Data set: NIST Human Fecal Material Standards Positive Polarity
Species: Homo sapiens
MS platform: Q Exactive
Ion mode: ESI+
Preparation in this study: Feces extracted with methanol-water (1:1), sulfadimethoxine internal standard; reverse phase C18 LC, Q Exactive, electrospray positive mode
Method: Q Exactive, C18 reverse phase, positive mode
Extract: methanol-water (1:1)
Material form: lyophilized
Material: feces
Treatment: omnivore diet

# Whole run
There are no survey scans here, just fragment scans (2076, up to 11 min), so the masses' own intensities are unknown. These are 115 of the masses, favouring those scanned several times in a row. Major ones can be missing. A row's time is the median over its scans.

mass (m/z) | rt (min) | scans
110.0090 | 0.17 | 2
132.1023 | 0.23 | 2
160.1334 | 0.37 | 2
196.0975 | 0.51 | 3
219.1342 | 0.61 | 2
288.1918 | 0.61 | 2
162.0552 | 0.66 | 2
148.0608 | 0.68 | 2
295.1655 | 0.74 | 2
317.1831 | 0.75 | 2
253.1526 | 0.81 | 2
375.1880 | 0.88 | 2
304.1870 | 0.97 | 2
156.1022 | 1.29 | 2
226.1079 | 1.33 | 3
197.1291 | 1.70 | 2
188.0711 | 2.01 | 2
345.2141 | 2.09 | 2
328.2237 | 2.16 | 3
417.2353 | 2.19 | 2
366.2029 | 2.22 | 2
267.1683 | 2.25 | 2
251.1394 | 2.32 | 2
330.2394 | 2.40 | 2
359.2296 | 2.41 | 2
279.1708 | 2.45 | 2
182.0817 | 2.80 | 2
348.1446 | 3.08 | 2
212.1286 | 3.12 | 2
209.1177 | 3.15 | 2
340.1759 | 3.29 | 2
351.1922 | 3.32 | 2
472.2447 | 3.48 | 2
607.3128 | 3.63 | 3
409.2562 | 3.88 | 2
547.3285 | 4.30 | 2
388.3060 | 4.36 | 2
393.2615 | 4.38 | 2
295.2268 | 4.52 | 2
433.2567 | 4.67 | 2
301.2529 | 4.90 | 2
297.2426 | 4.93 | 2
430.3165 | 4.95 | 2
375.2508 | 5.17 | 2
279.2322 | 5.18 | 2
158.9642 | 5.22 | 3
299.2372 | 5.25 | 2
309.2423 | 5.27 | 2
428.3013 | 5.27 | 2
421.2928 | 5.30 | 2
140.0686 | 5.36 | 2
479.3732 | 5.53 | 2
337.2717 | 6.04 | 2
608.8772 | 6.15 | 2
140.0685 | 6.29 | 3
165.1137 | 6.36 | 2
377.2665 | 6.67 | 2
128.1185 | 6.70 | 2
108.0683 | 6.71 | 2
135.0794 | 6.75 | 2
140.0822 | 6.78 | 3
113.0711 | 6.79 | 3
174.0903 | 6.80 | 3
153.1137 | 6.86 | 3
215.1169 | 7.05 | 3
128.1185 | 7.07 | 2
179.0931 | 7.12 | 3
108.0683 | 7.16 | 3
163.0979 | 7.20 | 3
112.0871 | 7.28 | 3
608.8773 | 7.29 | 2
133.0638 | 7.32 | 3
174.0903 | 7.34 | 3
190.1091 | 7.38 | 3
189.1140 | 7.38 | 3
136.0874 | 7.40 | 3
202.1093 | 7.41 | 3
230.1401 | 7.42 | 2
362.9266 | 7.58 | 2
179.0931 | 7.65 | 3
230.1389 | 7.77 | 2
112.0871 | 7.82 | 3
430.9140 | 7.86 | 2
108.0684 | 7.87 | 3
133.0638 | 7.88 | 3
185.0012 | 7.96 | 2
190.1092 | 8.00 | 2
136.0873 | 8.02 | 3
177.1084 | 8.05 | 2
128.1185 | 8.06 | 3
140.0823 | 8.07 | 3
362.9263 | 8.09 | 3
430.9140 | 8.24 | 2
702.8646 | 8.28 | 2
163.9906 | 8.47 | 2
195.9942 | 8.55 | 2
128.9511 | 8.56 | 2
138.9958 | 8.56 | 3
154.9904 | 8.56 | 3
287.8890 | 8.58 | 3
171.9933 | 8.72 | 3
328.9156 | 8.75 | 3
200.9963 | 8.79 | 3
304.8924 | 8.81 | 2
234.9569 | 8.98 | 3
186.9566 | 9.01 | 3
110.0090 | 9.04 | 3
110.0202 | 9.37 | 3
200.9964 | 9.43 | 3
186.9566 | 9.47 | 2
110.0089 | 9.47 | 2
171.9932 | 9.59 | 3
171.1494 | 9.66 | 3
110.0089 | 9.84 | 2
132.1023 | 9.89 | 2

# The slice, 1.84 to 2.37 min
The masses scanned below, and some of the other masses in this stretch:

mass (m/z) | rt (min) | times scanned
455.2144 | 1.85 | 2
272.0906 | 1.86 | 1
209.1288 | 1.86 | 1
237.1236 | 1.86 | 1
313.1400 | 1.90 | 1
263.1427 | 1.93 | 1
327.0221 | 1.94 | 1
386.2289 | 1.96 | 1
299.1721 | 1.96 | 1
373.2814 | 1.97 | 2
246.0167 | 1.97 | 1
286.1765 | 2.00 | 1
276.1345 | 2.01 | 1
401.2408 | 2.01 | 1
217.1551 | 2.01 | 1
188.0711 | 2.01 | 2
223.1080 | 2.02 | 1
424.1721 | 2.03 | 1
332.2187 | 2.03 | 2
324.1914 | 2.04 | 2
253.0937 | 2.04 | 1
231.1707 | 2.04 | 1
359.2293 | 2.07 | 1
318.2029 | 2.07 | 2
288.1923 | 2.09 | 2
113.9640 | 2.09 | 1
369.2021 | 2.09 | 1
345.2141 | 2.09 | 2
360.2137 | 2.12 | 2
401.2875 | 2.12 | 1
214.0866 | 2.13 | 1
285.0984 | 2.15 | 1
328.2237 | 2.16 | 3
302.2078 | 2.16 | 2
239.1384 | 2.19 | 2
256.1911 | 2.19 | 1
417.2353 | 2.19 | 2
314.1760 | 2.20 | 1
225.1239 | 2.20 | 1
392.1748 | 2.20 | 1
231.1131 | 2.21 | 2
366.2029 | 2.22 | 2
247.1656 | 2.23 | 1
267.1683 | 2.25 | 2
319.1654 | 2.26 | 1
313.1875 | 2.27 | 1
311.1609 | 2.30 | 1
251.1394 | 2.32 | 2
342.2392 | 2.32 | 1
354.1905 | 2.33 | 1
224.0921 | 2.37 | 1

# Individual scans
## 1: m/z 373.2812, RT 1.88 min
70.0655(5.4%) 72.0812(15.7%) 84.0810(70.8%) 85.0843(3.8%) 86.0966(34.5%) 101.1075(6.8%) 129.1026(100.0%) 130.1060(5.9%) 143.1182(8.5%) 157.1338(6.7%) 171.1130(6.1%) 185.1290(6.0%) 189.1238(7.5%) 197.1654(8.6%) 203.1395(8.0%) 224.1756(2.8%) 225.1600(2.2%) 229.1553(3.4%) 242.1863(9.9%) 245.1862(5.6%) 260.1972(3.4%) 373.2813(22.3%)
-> [M+H]+ of C18H36N4O4; a weak lead is Lys-Ile-Leu, CCC(C)C(NC(=O)C(N)CCCCN)C(=O)NC(CC(C)C)C(=O)O or something close to it. Likely class: Polypeptides.
Peak assignments:
- 70.0655 = C4H8N+
- 72.0812 = C4H10N+
- 84.0810 = C5H10N+
- 86.0966 = C5H12N+
- 101.1075 = C5H13N2+
- 129.1026 = C6H13N2O+
- 143.1182 = C7H15N2O+
- 157.1338 = C8H17N2O+
- 171.1130 = C8H15N2O2+
- 185.1290 = C9H17N2O2+
- 189.1238 = C8H17N2O3+
- 197.1654 = C11H21N2O+
- 203.1395 = C9H19N2O3+
- 242.1863 = C12H24N3O2+
- 245.1862 = C12H25N2O3+
- 373.2813 = C18H37N4O4+ (precursor)

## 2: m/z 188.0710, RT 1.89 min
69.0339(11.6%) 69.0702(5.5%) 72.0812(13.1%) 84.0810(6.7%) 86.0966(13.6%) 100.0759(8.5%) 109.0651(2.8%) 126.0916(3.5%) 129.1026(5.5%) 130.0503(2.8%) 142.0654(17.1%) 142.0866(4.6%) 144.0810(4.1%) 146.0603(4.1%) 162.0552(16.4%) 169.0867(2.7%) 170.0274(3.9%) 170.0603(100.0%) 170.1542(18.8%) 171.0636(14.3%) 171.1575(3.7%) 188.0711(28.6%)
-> Ion formula C11H10NO2+; adduct and structure open.
Peak assignments:
- 69.0339 = C4H5O+
- 142.0654 = C10H8N+ (loss of CH2O2)
- 144.0810 = C10H10N+ (loss of CO2)
- 146.0603 = C9H8NO+ (loss of C2H2O)
- 162.0552 = C9H8NO2+ (loss of C2H2)
- 170.0603 = C11H8NO+ (loss of H2O)
- 188.0711 = C11H10NO2+ (precursor)

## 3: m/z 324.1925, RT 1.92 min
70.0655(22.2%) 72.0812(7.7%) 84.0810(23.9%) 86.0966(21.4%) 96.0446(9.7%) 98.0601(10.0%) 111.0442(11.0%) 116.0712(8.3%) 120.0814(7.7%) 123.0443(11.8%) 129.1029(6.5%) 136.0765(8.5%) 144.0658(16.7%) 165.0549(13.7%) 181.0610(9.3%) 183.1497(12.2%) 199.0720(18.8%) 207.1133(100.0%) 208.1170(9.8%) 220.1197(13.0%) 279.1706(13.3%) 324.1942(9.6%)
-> Tentative composition C16H26N3O4+.
Peak assignments:
- 70.0655 = C4H8N+
- 72.0812 = C4H10N+
- 84.0810 = C5H10N+
- 86.0966 = C5H12N+
- 96.0446 = C5H6NO+
- 98.0601 = C5H8NO+
- 111.0442 = C6H7O2+
- 116.0712 = C5H10NO2+
- 120.0814 = C8H10N+
- 123.0443 = C7H7O2+
- 129.1029 = C6H13N2O+
- 136.0765 = C8H10NO+
- 144.0658 = C6H10NO3+
- 165.0549 = C9H9O3+
- 181.0610 = C8H9N2O3+
- 183.1497 = C10H19N2O+
- 199.0720 = C8H11N2O4+
- 207.1133 = C11H15N2O2+
- 279.1706 = C15H23N2O3+ (loss of CH3NO)
- 324.1942 = C16H26N3O4+ (precursor)

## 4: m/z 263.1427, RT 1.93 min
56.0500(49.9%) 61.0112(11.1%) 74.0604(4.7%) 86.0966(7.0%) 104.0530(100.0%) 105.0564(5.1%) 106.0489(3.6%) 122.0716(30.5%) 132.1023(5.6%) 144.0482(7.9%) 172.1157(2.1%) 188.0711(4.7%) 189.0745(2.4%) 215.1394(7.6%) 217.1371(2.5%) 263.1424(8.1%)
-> C11H23N2O3S+; most likely C11H22N2O3S as [M+H]+. No structure assigned. Likely class: Carboxylic acids and derivatives.
Peak assignments:
- 56.0500 = C3H6N+
- 61.0112 = C2H5S+
- 74.0604 = C3H8NO+
- 86.0966 = C5H12N+
- 104.0530 = C4H10NS+
- 132.1023 = C6H14NO2+
- 144.0482 = C6H10NOS+
- 215.1394 = C10H19N2O3+ (loss of CH4S)
- 263.1424 = C11H23N2O3S+ (precursor)

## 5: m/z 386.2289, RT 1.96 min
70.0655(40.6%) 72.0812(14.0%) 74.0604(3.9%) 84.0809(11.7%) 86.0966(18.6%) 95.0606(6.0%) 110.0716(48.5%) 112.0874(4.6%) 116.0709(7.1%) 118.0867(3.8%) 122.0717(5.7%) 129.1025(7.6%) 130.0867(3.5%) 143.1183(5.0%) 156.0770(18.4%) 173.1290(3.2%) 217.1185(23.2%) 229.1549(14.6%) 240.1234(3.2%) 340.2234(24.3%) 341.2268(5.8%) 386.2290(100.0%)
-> C18H32N3O6+; most likely C18H31N3O6 as [M+H]+. No structure assigned.
Peak assignments:
- 70.0655 = C4H8N+
- 72.0812 = C4H10N+
- 74.0604 = C3H8NO+
- 84.0809 = C5H10N+
- 86.0966 = C5H12N+
- 95.0606 = C5H7N2+
- 110.0716 = C5H8N3+
- 112.0874 = C5H10N3+
- 116.0709 = C5H10NO2+
- 118.0867 = C5H12NO2+
- 122.0717 = C6H8N3+
- 129.1025 = C6H13N2O+
- 130.0867 = C6H12NO2+
- 143.1183 = C7H15N2O+
- 156.0770 = C6H10N3O2+
- 173.1290 = C8H17N2O2+
- 217.1185 = C9H17N2O4+
- 229.1549 = C11H21N2O3+
- 240.1234 = C12H18NO4+
- 340.2234 = C17H30N3O4+ (loss of CH2O2)
- 386.2290 = C18H32N3O6+ (precursor)

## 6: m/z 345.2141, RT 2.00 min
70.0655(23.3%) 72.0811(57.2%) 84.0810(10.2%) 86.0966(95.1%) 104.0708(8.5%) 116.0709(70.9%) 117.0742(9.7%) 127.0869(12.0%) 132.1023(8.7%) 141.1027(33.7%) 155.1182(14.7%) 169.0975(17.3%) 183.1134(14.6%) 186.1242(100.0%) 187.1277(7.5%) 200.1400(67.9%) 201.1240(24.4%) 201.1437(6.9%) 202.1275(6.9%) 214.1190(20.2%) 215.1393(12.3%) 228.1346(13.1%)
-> [M+H]+ of C15H28N4O5; a weak lead is Asn-Ile-Val, CCC(C)C(NC(=O)C(N)CC(N)=O)C(=O)NC(C(=O)O)C(C)C or something close to it.
Possible structures for C15H28N4O5 [M+H]+ (probability):
- Asn-Ile-Val, CCC(C)C(NC(=O)C(N)CC(N)=O)C(=O)NC(C(=O)O)C(C)C: 0.29
- Asn-Leu-Val, CC(C)CC(NC(=O)C(N)CC(N)=O)C(=O)NC(C(=O)O)C(C)C: 0.07
- something else: 0.64
Peak assignments:
- 70.0655 = C4H8N+
- 72.0811 = C4H10N+
- 84.0810 = C5H10N+
- 86.0966 = C5H12N+
- 104.0708 = C4H10NO2+
- 116.0709 = C5H10NO2+
- 127.0869 = C6H11N2O+
- 132.1023 = C6H14NO2+
- 141.1027 = C7H13N2O+
- 155.1182 = C8H15N2O+
- 169.0975 = C8H13N2O2+
- 183.1134 = C9H15N2O2+
- 186.1242 = C8H16N3O2+
- 200.1400 = C9H18N3O2+
- 201.1240 = C9H17N2O3+
- 214.1190 = C9H16N3O3+
- 215.1393 = C10H19N2O3+
- 228.1346 = C10H18N3O3+

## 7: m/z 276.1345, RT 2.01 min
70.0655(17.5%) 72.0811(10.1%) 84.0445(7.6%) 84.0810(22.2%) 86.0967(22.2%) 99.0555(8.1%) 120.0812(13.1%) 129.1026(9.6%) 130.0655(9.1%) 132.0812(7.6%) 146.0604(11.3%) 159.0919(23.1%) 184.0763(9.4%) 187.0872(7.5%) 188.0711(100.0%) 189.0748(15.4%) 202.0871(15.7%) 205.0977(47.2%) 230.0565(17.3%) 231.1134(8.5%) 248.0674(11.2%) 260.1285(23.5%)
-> Ion formula C14H18N3O3+; adduct and structure open. Likely class: Carboxylic acids and derivatives. Possibly formed in the source.
Peak assignments:
- 70.0655 = C4H8N+
- 72.0811 = C4H10N+
- 84.0445 = C4H6NO+
- 84.0810 = C5H10N+
- 86.0967 = C5H12N+
- 99.0555 = C4H7N2O+
- 120.0812 = C8H10N+
- 129.1026 = C6H13N2O+
- 130.0655 = C9H8N+
- 132.0812 = C9H10N+
- 146.0604 = C9H8NO+
- 159.0919 = C10H11N2+
- 184.0763 = C12H10NO+ (loss of C2H8N2O2)
- 187.0872 = C11H11N2O+ (loss of C3H7NO2)
- 188.0711 = C11H10NO2+ (loss of C3H8N2O)
- 202.0871 = C12H12NO2+ (loss of C2H6N2O)
- 205.0977 = C11H13N2O2+ (loss of C3H5NO)
- 231.1134 = C13H15N2O2+ (loss of CH3NO)

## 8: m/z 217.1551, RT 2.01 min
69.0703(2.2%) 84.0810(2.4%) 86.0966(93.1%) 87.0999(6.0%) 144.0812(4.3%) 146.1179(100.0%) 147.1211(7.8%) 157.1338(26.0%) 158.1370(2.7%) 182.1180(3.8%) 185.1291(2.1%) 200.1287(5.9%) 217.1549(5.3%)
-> C10H21N2O3+; most likely C10H20N2O3 as [M+H]+. No structure assigned. Likely class: Carboxylic acids and derivatives.
Peak assignments:
- 86.0966 = C5H12N+
- 146.1179 = C7H16NO2+ (loss of C3H5NO)
- 157.1338 = C8H17N2O+ (loss of C2H4O2)
- 200.1287 = C10H18NO3+ (loss of NH3)
- 217.1549 = C10H21N2O3+ (precursor)

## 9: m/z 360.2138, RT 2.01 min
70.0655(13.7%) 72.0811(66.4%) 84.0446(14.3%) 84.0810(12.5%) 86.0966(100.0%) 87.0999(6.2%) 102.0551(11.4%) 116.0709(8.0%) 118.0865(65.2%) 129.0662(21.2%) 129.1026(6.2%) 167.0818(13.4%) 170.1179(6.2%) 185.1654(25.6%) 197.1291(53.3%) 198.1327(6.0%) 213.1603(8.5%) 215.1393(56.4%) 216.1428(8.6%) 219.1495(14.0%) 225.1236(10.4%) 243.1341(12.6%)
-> [M+H]+ of C16H29N3O6; a weak lead is Glu-Ile-Val, CCC(C)C(NC(=O)C(N)CCC(=O)O)C(=O)NC(C(=O)O)C(C)C or something close to it. Likely class: Polypeptides.
Possible structures for C16H29N3O6 [M+H]+ (probability):
- Glu-Ile-Val, CCC(C)C(NC(=O)C(N)CCC(=O)O)C(=O)NC(C(=O)O)C(C)C: 0.34
- Glu-Leu-Val, CC(C)CC(NC(=O)C(N)CCC(=O)O)C(=O)NC(C(=O)O)C(C)C: 0.09
- something else: 0.57
Peak assignments:
- 70.0655 = C4H8N+
- 72.0811 = C4H10N+
- 84.0446 = C4H6NO+
- 84.0810 = C5H10N+
- 86.0966 = C5H12N+
- 102.0551 = C4H8NO2+
- 116.0709 = C5H10NO2+
- 118.0865 = C5H12NO2+
- 129.0662 = C5H9N2O2+
- 129.1026 = C6H13N2O+
- 167.0818 = C8H11N2O2+
- 170.1179 = C9H16NO2+
- 185.1654 = C10H21N2O+
- 197.1291 = C10H17N2O2+
- 213.1603 = C11H21N2O2+
- 215.1393 = C10H19N2O3+
- 219.1495 = C13H19N2O+
- 225.1236 = C11H17N2O3+
- 243.1341 = C11H19N2O4+

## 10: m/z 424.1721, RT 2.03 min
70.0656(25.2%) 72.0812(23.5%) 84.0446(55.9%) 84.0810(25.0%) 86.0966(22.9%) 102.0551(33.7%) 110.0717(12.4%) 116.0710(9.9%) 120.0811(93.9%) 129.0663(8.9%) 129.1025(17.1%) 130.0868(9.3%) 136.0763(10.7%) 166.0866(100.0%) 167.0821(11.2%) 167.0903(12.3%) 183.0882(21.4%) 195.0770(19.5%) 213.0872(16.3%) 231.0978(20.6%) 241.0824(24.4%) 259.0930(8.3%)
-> [M+H]+ of C19H25N3O8; a weak lead is Glu-Glu-Phe, NC(CCC(=O)O)C(=O)NC(CCC(=O)O)C(=O)NC(Cc1ccccc1)C(=O)O or something close to it. Likely class: Polypeptides.
Peak assignments:
- 70.0656 = C4H8N+
- 72.0812 = C4H10N+
- 84.0446 = C4H6NO+
- 84.0810 = C5H10N+
- 86.0966 = C5H12N+
- 102.0551 = C4H8NO2+
- 110.0717 = C5H8N3+
- 116.0710 = C5H10NO2+
- 120.0811 = C8H10N+
- 129.0663 = C5H9N2O2+
- 129.1025 = C6H13N2O+
- 130.0868 = C6H12NO2+
- 136.0763 = C8H10NO+
- 166.0866 = C9H12NO2+
- 167.0821 = C8H11N2O2+
- 195.0770 = C9H11N2O3+
- 213.0872 = C9H13N2O4+
- 231.0978 = C9H15N2O5+
- 241.0824 = C10H13N2O5+
- 259.0930 = C10H15N2O6+

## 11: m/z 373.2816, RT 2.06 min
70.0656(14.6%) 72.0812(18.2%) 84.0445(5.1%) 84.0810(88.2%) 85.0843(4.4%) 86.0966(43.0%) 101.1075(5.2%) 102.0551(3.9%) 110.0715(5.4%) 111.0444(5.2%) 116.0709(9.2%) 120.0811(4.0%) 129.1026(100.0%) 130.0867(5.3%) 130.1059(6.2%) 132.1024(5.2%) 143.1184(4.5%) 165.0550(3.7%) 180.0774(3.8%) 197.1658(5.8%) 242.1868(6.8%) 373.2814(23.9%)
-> [M+H]+ of C18H36N4O4; a weak lead is Lys-Ile-Leu, CCC(C)C(NC(=O)C(N)CCCCN)C(=O)NC(CC(C)C)C(=O)O or something close to it. Likely class: Polypeptides.
Peak assignments:
- 70.0656 = C4H8N+
- 72.0812 = C4H10N+
- 84.0445 = C4H6NO+
- 84.0810 = C5H10N+
- 86.0966 = C5H12N+
- 101.1075 = C5H13N2+
- 110.0715 = C5H8N3+
- 111.0444 = C6H7O2+
- 116.0709 = C5H10NO2+
- 120.0811 = C8H10N+
- 129.1026 = C6H13N2O+
- 130.0867 = C6H12NO2+
- 132.1024 = C6H14NO2+
- 143.1184 = C7H15N2O+
- 197.1658 = C11H21N2O+
- 242.1868 = C12H24N3O2+
- 373.2814 = C18H37N4O4+ (precursor)

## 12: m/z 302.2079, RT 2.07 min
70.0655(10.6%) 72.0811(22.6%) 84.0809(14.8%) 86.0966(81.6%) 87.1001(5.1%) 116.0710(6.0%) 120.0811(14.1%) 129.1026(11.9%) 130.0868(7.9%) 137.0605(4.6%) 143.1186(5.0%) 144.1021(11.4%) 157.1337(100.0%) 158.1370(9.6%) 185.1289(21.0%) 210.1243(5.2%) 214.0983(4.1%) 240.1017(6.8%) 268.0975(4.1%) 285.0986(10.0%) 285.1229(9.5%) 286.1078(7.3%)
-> [M+H]+ of C14H27N3O4; a weak lead is Ala-Ile-Val, CCC(C)C(NC(=O)C(C)N)C(=O)NC(C(=O)O)C(C)C or something close to it.
Peak assignments:
- 70.0655 = C4H8N+
- 72.0811 = C4H10N+
- 84.0809 = C5H10N+
- 86.0966 = C5H12N+
- 116.0710 = C5H10NO2+
- 120.0811 = C8H10N+
- 129.1026 = C6H13N2O+
- 130.0868 = C6H12NO2+
- 137.0605 = C8H9O2+
- 143.1186 = C7H15N2O+
- 144.1021 = C7H14NO2+
- 157.1337 = C8H17N2O+
- 185.1289 = C9H17N2O2+

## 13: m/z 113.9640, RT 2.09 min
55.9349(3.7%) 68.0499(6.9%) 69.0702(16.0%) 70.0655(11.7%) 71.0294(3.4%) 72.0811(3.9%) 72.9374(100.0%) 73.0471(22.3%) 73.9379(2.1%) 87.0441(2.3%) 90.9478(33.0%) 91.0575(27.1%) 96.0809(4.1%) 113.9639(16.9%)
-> Reads as iron adduct ion (FeC2H4NO+).

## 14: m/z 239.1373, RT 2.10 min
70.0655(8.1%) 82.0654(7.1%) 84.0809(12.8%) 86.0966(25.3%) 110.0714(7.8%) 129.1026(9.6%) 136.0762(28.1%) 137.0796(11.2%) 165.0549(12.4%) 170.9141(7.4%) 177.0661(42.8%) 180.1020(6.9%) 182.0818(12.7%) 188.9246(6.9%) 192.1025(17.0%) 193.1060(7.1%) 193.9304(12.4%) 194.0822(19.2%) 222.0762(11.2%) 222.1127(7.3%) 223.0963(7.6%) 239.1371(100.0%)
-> Tentative composition C10H20N2NaO3+. This ion alone may not settle the call.

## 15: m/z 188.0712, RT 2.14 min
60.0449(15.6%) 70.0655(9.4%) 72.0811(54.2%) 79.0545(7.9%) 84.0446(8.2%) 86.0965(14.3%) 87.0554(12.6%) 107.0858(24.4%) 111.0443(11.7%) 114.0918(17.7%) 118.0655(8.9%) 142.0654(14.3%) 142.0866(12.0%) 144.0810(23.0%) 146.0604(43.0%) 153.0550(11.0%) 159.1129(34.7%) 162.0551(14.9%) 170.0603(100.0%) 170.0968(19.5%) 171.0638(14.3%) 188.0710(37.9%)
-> Ion formula C11H10NO2+; adduct and structure open. Possibly formed in the source.

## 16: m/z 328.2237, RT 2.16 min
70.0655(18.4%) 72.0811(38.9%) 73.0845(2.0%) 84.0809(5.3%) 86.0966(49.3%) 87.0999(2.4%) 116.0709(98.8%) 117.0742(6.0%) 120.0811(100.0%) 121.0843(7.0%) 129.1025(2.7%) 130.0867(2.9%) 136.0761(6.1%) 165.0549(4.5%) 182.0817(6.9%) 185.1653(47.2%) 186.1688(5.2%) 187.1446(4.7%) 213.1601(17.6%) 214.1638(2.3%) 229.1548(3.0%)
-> C16H30N3O4+; most likely C16H29N3O4 as [M+H]+. No structure assigned. Likely class: Carboxylic acids and derivatives.
Possible structures for C16H29N3O4 [M+H]+ (probability):
- Val-Ile-Pro, CCC(C)C(NC(=O)C(N)C(C)C)C(=O)N1CCCC1C(=O)O: 0.15
- Val-Leu-Pro, CC(C)CC(NC(=O)C(N)C(C)C)C(=O)N1CCCC1C(=O)O: 0.14
- Leu-Val-Pro, CC(C)CC(N)C(=O)NC(C(=O)N1CCCC1C(=O)O)C(C)C: 0.08
- Ile-Val-Pro, CCC(C)C(N)C(=O)NC(C(=O)N1CCCC1C(=O)O)C(C)C: 0.05
- something else: 0.58
Peak assignments:
- 70.0655 = C4H8N+
- 72.0811 = C4H10N+
- 84.0809 = C5H10N+
- 86.0966 = C5H12N+
- 116.0709 = C5H10NO2+
- 120.0811 = C8H10N+
- 136.0761 = C8H10NO+
- 165.0549 = C9H9O3+
- 182.0817 = C9H12NO3+
- 185.1653 = C10H21N2O+
- 187.1446 = C9H19N2O2+
- 213.1601 = C11H21N2O2+

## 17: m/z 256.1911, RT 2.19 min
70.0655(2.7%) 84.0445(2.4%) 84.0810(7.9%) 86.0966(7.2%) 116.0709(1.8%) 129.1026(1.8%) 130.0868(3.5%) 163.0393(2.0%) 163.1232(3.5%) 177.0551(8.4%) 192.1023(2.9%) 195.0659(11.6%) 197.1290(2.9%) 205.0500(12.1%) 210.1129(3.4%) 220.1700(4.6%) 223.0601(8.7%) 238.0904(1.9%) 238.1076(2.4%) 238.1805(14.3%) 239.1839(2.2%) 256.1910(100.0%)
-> Tentative composition C14H26NO3+.

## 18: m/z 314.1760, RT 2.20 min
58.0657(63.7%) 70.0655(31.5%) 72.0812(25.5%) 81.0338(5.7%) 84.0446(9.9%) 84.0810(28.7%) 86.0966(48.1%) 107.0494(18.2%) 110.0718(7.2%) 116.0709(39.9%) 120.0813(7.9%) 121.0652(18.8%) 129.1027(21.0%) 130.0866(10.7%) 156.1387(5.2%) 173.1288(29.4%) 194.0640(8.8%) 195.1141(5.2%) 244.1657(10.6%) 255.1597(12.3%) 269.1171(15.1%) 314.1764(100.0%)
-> [M]+ of C19H24NO3; a weak lead is Lotusine, COc1cc2c(cc1O)CC[N+](C)(C)C2Cc1ccc(O)cc1 or something close to it.
Peak assignments:
- 58.0657 = C3H8N+
- 70.0655 = C4H8N+
- 72.0812 = C4H10N+
- 81.0338 = C5H5O+
- 84.0446 = C4H6NO+
- 84.0810 = C5H10N+
- 86.0966 = C5H12N+
- 107.0494 = C7H7O+
- 116.0709 = C5H10NO2+
- 120.0813 = C8H10N+
- 121.0652 = C8H9O+
- 130.0866 = C6H12NO2+
- 156.1387 = C9H18NO+
- 269.1171 = C17H17O3+ (loss of C2H7N)
- 314.1764 = C19H24NO3+ (precursor)

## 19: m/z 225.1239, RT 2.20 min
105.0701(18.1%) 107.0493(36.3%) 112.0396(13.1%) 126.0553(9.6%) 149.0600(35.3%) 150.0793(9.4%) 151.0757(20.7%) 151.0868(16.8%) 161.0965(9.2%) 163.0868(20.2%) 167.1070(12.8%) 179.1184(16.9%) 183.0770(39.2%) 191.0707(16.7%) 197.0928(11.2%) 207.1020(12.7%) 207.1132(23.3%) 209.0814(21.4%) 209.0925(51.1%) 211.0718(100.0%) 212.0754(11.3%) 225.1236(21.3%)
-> C11H17N2O3+; most likely C11H16N2O3 as [M+H]+. No structure assigned. This scan alone may not settle the call.
Peak assignments:
- 105.0701 = C8H9+
- 107.0493 = C7H7O+
- 112.0396 = C5H6NO2+
- 126.0553 = C6H8NO2+ (loss of C5H9NO)
- 149.0600 = C9H9O2+ (loss of C2H8N2O)
- 151.0757 = C9H11O2+ (loss of C2H6N2O)
- 151.0868 = C8H11N2O+ (loss of C3H6O2)
- 163.0868 = C9H11N2O+ (loss of C2H6O2)
- 167.1070 = C10H15O2+ (loss of CH2N2O)
- 179.1184 = C10H15N2O+ (loss of CH2O2)
- 183.0770 = C8H11N2O3+ (loss of C3H6)
- 197.0928 = C9H13N2O3+ (loss of C2H4)
- 207.1132 = C11H15N2O2+ (loss of H2O)
- 209.0925 = C10H13N2O3+ (loss of CH4)
- 225.1236 = C11H17N2O3+ (precursor)

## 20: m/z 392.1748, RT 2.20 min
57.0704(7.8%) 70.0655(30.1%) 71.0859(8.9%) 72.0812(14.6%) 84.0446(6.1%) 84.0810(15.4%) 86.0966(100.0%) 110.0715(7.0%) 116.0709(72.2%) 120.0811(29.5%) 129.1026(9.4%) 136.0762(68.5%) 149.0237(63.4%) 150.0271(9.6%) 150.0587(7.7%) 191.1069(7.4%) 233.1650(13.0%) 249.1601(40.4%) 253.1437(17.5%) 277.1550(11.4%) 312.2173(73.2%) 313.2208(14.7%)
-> Mass differences fit SO3 to 312.2173. Fragments with one fitting formula: 136.0762 C8H10NO+, 129.1026 C6H13N2O+, 120.0811 C8H10N+, 116.0709 C5H10NO2+, 110.0715 C5H8N3+, 86.0966 C5H12N+, 84.0810 C5H10N+, 84.0446 C4H6NO+, 72.0812 C4H10N+, 71.0859 C5H11+, 70.0655 C4H8N+, 57.0704 C4H9+. Formula: undetermined. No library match.

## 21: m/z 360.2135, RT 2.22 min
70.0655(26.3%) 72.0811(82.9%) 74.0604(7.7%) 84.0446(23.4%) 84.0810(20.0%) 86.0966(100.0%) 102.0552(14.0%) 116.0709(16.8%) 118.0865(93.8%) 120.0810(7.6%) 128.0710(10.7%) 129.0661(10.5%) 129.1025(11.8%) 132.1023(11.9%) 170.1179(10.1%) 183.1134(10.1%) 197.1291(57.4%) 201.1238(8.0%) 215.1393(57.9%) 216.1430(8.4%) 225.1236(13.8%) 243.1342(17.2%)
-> [M+H]+ of C16H29N3O6; a weak lead is Glu-Ile-Val, CCC(C)C(NC(=O)C(N)CCC(=O)O)C(=O)NC(C(=O)O)C(C)C or something close to it. Likely class: Polypeptides.
Possible structures for C16H29N3O6 [M+H]+ (probability):
- Glu-Ile-Val, CCC(C)C(NC(=O)C(N)CCC(=O)O)C(=O)NC(C(=O)O)C(C)C: 0.34
- Glu-Leu-Val, CC(C)CC(NC(=O)C(N)CCC(=O)O)C(=O)NC(C(=O)O)C(C)C: 0.09
- something else: 0.57
Peak assignments:
- 70.0655 = C4H8N+
- 72.0811 = C4H10N+
- 74.0604 = C3H8NO+
- 84.0446 = C4H6NO+
- 84.0810 = C5H10N+
- 86.0966 = C5H12N+
- 102.0552 = C4H8NO2+
- 116.0709 = C5H10NO2+
- 118.0865 = C5H12NO2+
- 120.0810 = C8H10N+
- 128.0710 = C6H10NO2+
- 129.0661 = C5H9N2O2+
- 129.1025 = C6H13N2O+
- 132.1023 = C6H14NO2+
- 170.1179 = C9H16NO2+
- 183.1134 = C9H15N2O2+
- 197.1291 = C10H17N2O2+
- 201.1238 = C9H17N2O3+
- 215.1393 = C10H19N2O3+
- 225.1236 = C11H17N2O3+
- 243.1342 = C11H19N2O4+

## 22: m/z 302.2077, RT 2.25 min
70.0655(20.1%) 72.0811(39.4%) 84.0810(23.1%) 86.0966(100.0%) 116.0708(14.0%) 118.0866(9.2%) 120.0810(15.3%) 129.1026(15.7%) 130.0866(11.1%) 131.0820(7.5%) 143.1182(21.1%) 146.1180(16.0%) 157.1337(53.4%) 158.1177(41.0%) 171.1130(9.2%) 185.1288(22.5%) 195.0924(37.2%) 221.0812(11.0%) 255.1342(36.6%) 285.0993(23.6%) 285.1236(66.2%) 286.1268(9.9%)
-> C14H28N3O4+; most likely C14H27N3O4 as [M+H]+. No structure assigned. This scan alone may not settle the call.
Peak assignments:
- 70.0655 = C4H8N+
- 72.0811 = C4H10N+
- 84.0810 = C5H10N+
- 86.0966 = C5H12N+
- 116.0708 = C5H10NO2+
- 118.0866 = C5H12NO2+
- 120.0810 = C8H10N+
- 129.1026 = C6H13N2O+
- 130.0866 = C6H12NO2+
- 131.0820 = C5H11N2O2+
- 143.1182 = C7H15N2O+
- 146.1180 = C7H16NO2+
- 157.1337 = C8H17N2O+
- 158.1177 = C8H16NO2+
- 171.1130 = C8H15N2O2+
- 185.1288 = C9H17N2O2+

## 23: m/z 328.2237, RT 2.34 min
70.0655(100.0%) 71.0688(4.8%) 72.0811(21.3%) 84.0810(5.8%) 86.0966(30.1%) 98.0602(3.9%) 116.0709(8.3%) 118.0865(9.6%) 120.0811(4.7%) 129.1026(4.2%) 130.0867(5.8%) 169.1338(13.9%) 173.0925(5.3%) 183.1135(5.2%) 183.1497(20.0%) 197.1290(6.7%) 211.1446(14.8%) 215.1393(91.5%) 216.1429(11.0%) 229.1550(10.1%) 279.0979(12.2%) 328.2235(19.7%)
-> C16H30N3O4+; most likely C16H29N3O4 as [M+H]+. No structure assigned.
Possible structures for C16H29N3O4 [M+H]+ (probability):
- Ile-Pro-Val, CCC(C)C(N)C(=O)N1CCCC1C(=O)NC(C(=O)O)C(C)C: 0.28
- Leu-Pro-Val, CC(C)CC(N)C(=O)N1CCCC1C(=O)NC(C(=O)O)C(C)C: 0.10
- CCC(C)C(NC(=O)C1CCCN1C(=O)C(N)C(C)C)C(=O)O: 0.03
- something else: 0.59
Peak assignments:
- 70.0655 = C4H8N+
- 72.0811 = C4H10N+
- 84.0810 = C5H10N+
- 86.0966 = C5H12N+
- 116.0709 = C5H10NO2+
- 118.0865 = C5H12NO2+
- 120.0811 = C8H10N+
- 129.1026 = C6H13N2O+
- 130.0867 = C6H12NO2+
- 169.1338 = C9H17N2O+
- 173.0925 = C7H13N2O3+
- 183.1135 = C9H15N2O2+
- 183.1497 = C10H19N2O+
- 197.1290 = C10H17N2O2+
- 211.1446 = C11H19N2O2+
- 215.1393 = C10H19N2O3+
- 229.1550 = C11H21N2O3+ (loss of C5H9NO)
- 328.2235 = C16H30N3O4+ (precursor)

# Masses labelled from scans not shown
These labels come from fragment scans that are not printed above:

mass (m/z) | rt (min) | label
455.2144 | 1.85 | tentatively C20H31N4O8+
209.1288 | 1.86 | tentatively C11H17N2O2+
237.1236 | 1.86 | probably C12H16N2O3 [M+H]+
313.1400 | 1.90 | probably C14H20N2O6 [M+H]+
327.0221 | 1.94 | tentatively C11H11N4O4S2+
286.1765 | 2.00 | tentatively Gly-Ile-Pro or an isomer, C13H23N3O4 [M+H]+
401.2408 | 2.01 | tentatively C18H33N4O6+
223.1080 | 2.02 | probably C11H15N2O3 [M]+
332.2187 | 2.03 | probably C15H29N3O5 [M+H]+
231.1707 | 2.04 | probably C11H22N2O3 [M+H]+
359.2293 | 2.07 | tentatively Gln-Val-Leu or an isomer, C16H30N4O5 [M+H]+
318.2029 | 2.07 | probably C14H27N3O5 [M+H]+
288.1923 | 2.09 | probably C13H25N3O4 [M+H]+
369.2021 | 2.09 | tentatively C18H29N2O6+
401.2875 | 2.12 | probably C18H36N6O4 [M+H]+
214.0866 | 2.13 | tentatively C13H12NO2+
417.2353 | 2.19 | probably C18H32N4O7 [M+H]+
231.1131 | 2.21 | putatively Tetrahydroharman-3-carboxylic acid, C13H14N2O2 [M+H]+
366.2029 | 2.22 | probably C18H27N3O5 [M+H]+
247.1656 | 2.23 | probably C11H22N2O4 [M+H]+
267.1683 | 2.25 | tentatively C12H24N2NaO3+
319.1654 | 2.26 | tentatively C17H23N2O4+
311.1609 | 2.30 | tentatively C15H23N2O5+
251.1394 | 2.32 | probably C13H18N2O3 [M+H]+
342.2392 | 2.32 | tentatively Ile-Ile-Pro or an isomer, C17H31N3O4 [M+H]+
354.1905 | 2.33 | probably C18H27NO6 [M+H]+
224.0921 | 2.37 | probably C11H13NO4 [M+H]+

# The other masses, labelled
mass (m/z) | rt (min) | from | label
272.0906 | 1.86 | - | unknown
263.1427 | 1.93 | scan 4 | probably C11H22N2O3S [M+H]+
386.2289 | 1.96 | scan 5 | probably C18H31N3O6 [M+H]+
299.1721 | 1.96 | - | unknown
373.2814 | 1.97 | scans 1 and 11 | tentatively Lys-Ile-Leu or an isomer, C18H36N4O4 [M+H]+
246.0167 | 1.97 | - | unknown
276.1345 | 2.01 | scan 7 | C14H18N3O3+
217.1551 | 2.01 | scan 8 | probably C10H20N2O3 [M+H]+
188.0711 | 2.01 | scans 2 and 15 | C11H10NO2+
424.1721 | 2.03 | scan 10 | tentatively Glu-Glu-Phe or an isomer, C19H25N3O8 [M+H]+
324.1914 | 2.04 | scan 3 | tentatively C16H26N3O4+
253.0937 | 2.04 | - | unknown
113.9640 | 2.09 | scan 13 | probably an iron adduct ion
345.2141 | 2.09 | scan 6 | tentatively Asn-Ile-Val or an isomer, C15H28N4O5 [M+H]+
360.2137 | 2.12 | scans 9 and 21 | tentatively Glu-Ile-Val or an isomer, C16H29N3O6 [M+H]+
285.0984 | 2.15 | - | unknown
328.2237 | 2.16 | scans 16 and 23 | probably C16H29N3O4 [M+H]+
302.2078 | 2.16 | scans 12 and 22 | tentatively Ala-Ile-Val or an isomer, C14H27N3O4 [M+H]+
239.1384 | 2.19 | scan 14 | tentatively C10H20N2NaO3+
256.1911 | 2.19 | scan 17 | tentatively C14H26NO3+
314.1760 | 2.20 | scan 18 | tentatively Lotusine or an isomer, C19H24NO3 [M]+
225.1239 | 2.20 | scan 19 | probably C11H16N2O3 [M+H]+
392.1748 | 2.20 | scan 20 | unknown
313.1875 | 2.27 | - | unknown